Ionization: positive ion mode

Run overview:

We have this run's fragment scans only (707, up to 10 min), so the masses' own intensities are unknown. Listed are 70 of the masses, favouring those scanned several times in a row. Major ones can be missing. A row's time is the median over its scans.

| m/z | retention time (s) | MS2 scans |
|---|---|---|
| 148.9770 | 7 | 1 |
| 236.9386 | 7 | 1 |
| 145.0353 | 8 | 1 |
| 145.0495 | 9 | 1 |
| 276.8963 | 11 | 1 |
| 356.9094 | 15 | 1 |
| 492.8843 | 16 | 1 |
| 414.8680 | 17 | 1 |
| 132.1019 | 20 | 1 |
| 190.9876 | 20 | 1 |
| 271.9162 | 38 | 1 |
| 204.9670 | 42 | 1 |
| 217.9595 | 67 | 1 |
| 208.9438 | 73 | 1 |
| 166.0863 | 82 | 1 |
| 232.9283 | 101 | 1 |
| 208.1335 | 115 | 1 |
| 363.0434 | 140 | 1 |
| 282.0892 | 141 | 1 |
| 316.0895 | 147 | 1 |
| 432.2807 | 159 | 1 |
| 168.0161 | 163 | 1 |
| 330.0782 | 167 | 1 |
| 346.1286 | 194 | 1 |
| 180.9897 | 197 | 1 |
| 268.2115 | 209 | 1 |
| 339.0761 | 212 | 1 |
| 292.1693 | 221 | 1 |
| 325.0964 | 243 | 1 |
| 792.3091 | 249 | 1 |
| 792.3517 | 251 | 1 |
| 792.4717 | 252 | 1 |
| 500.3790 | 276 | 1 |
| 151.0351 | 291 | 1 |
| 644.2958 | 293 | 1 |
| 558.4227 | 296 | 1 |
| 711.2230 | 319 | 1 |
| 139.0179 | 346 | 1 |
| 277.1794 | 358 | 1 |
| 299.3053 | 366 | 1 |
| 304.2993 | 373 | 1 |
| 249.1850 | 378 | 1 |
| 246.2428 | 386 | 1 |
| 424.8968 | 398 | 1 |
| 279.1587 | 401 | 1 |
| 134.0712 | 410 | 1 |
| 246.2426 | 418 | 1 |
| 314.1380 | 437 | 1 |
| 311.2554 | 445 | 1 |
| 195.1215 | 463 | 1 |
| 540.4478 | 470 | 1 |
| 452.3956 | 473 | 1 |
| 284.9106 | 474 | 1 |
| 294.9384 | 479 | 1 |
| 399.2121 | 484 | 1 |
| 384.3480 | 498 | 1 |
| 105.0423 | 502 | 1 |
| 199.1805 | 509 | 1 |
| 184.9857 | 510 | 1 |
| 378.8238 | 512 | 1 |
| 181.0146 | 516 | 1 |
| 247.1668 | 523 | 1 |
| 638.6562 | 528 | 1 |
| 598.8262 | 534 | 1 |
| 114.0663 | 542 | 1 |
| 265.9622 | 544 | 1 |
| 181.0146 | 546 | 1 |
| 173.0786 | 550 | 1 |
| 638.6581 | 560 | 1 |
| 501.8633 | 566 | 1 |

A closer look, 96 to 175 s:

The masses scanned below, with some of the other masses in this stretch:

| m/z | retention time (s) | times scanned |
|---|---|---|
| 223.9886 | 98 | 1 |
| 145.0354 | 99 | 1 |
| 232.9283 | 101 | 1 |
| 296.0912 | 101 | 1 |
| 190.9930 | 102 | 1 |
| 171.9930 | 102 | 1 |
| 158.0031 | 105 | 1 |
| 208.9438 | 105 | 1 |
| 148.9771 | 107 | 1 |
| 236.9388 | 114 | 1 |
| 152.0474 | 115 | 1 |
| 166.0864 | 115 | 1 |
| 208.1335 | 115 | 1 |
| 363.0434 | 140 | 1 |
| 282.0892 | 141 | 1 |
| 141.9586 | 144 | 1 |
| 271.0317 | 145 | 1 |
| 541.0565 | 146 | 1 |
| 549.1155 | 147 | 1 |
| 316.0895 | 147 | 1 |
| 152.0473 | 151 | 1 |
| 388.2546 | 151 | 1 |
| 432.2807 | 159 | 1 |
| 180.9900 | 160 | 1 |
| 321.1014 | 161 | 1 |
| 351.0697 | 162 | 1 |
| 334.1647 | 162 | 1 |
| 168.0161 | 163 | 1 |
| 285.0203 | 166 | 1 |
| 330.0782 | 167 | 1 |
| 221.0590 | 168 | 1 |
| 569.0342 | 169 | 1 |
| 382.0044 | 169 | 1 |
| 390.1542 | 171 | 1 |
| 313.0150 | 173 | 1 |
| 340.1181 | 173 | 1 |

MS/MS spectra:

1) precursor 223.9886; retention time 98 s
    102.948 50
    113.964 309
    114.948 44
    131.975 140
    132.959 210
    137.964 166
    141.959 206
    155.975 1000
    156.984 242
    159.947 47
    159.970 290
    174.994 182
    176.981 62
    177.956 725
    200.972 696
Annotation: Reads as inorganic or metal-containing ion.

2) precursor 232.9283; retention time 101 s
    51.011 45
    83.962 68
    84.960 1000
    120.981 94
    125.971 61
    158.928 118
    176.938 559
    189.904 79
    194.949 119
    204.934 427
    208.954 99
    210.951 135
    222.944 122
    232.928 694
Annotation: Reads as inorganic or metal-containing ion.

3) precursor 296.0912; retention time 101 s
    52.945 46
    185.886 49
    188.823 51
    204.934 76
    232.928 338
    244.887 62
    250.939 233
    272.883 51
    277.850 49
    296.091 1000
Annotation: Reads as inorganic or metal-containing ion. This scan alone may not settle the call.

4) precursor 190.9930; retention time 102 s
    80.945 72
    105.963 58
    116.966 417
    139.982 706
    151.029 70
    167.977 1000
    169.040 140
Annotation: Reads as inorganic or metal-containing ion.

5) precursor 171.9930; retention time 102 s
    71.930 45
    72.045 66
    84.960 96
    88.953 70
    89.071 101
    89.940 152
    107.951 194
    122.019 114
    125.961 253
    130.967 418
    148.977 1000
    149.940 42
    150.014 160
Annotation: Reads as inorganic or metal-containing ion.

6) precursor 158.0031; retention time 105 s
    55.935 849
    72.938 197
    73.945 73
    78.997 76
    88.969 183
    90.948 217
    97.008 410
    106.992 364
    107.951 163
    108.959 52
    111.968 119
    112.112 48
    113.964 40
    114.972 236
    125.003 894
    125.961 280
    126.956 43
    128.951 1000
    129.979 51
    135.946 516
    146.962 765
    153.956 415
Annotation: Reads as inorganic or metal-containing ion.

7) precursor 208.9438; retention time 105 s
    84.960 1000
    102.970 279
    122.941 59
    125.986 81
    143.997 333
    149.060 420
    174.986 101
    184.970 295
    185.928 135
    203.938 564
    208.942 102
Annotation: Reads as inorganic or metal-containing ion.

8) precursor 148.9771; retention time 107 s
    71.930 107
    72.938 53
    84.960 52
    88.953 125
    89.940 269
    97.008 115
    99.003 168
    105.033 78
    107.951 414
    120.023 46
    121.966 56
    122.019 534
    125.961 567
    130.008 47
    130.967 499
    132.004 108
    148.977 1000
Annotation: Likely iron adduct ion: FeC2H7NO3+.

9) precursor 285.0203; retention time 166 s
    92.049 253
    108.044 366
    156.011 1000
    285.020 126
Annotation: C10H9ClN4O2S, seen as [M+H]+. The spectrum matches Sulfachloropyridazine, c1cc(S(=O)(=O)Nc2ccc(Cl)nn2)ccc1N (MSI level 2). Could also be Sulfaclozine (Nc1ccc(S(=O)(=O)Nc2cncc(Cl)n2)cc1).
Peak assignments:
- m/z 285.020 C10H10ClN4O2S+ precursor
- m/z 156.011 C6H6NO2S+
- m/z 108.044 C6H6NO+
- m/z 92.049 C6H6N+

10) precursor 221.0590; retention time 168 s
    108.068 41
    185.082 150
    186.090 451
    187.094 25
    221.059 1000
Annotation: Likely formula C10H9ClN4 ([M+H]+, ion C10H10ClN4+).
Candidates for C10H9ClN4 [M+H]+, with the chance of each:
- 4-N-(6-chloropyridazin-3-yl)benzene-1,4-diamine, Nc1ccc(Nc2ccc(Cl)nn2)cc1 (26%)
- 4-N-(5-chloropyrimidin-2-yl)benzene-1,4-diamine, Nc1ccc(Nc2ncc(Cl)cn2)cc1 (4%)
- Nc1ccc(Nc2nccc(Cl)n2)cc1 (in silico) (3%)
- none of these (67%)
Peak assignments:
- m/z 221.059 C10H10ClN4+ precursor
- m/z 186.090 C10H10N4+•
- m/z 185.082 C10H9N4+ (loss of HCl)

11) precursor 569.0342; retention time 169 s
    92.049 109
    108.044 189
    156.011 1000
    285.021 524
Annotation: Appears at about the same time as scan 9, and together they fit one molecule, C10H9ClN4O2S, as [M+H]+ there and [2M+H]+ here. That would make the ion C20H19Cl2N8O4S2+.
Peak assignments:
- m/z 108.044 C6H6NO+
- m/z 92.049 C6H6N+

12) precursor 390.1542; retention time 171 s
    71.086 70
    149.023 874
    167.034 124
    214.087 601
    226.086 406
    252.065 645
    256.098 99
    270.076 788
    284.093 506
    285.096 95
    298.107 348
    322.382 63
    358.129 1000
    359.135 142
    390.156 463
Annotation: Tentative composition C20H24NO7+.
Peak assignments:
- m/z 390.156 C20H24NO7+ precursor
- m/z 358.129 C19H20NO6+ (loss of CH4O)
- m/z 298.107 C17H16NO4+ (loss of C3H8O3)
- m/z 284.093 C16H14NO4+
- m/z 270.076 C15H12NO4+
- m/z 256.098 C15H14NO3+
- m/z 226.086 C14H12NO2+
- m/z 214.087 C13H12NO2+
- m/z 167.034 C8H7O4+
- m/z 149.023 C8H5O3+
- m/z 71.086 C5H11+

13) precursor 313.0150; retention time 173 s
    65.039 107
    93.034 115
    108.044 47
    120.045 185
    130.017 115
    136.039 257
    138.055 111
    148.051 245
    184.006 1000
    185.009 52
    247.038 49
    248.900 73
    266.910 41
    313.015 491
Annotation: Likely formula C11H9ClN4O3S ([M+H]+, ion C11H10ClN4O3S+).
Candidates for C11H9ClN4O3S [M+H]+, with the chance of each:
- N-[4-[(6-chloropyridazin-3-yl)sulfamoyl]phenyl]formamide, O=CNc1ccc(S(=O)(=O)Nc2ccc(Cl)nn2)cc1 (in silico) (23%)
- none of these (77%)
Peak assignments:
- m/z 313.015 C11H10ClN4O3S+ precursor
- m/z 247.038 C11H8ClN4O+ (loss of H2O2S)
- m/z 184.006 C7H6NO3S+
- m/z 148.051 C7H6N3O+
- m/z 138.055 C7H8NO2+
- m/z 136.039 C7H6NO2+
- m/z 130.017 C4H5ClN3+
- m/z 120.045 C7H6NO+
- m/z 108.044 C6H6NO+
- m/z 93.034 C6H5O+
- m/z 65.039 C5H5+

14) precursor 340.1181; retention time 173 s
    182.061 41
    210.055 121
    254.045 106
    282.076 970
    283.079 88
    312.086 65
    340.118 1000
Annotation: Tentative composition C19H18NO5+.
Peak assignments:
- m/z 340.118 C19H18NO5+ precursor
- m/z 312.086 C17H14NO5+ (loss of C2H4)
- m/z 282.076 C16H12NO4+ (loss of C3H6O)
- m/z 254.045 C14H8NO4+ (loss of C5H10O)
- m/z 210.055 C13H8NO2+
- m/z 182.061 C12H8NO+

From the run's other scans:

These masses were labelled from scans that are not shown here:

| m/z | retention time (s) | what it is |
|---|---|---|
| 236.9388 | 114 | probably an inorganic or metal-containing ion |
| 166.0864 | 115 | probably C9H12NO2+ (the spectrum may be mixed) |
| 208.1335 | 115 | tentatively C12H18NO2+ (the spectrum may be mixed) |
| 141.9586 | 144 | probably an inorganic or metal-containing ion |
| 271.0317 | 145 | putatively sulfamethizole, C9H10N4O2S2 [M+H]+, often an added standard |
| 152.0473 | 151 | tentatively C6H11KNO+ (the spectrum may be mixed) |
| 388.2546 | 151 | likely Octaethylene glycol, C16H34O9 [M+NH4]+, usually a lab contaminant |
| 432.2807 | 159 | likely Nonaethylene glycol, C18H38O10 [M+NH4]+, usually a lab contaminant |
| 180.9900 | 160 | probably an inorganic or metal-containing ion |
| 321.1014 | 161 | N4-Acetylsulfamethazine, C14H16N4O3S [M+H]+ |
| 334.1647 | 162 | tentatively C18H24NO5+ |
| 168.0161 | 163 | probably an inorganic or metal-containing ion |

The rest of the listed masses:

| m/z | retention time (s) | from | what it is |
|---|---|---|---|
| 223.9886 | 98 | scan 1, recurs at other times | probably an inorganic or metal-containing ion (perhaps background, or a peak's tail) |
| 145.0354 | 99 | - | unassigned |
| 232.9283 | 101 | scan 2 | probably an inorganic or metal-containing ion |
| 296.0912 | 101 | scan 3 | probably an inorganic or metal-containing ion |
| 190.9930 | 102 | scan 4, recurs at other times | probably an inorganic or metal-containing ion (perhaps background, or a peak's tail) |
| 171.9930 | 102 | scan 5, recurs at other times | probably an inorganic or metal-containing ion (perhaps background, or a peak's tail) |
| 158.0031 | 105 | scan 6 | probably an inorganic or metal-containing ion |
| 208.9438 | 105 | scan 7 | probably an inorganic or metal-containing ion |
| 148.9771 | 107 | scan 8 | probably an iron adduct ion |
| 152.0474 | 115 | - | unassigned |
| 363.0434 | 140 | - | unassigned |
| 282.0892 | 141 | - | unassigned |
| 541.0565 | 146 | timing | probably [2M+H]+ of the molecule that gives 271.0317 (putatively sulfamethizole), often an added standard |
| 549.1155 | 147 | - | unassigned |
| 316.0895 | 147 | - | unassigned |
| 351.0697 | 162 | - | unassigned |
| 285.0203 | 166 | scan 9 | putatively Sulfachloropyridazine or an isomer, C10H9ClN4O2S [M+H]+, often an added standard |
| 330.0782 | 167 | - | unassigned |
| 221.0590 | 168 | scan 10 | probably C10H9ClN4 [M+H]+ |
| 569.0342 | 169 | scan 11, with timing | probably [2M+H]+ of the molecule that gives 285.0203 (putatively Sulfachloropyridazine or an isomer), often an added standard |
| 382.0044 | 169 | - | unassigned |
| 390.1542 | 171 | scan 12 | tentatively C20H24NO7+ |
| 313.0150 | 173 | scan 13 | probably C11H9ClN4O3S [M+H]+ |
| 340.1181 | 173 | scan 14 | tentatively C19H18NO5+ |

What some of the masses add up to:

- At 145 s, 2 masses probably come from one molecule, putatively sulfamethizole (C9H10N4O2S2), often an added standard: 271.0317 [M+H]+ and 541.0565 [2M+H]+.
- At 166 s, 2 masses probably come from one molecule, putatively Sulfachloropyridazine or an isomer (C10H9ClN4O2S), often an added standard: 285.0203 [M+H]+ and 569.0342 [2M+H]+.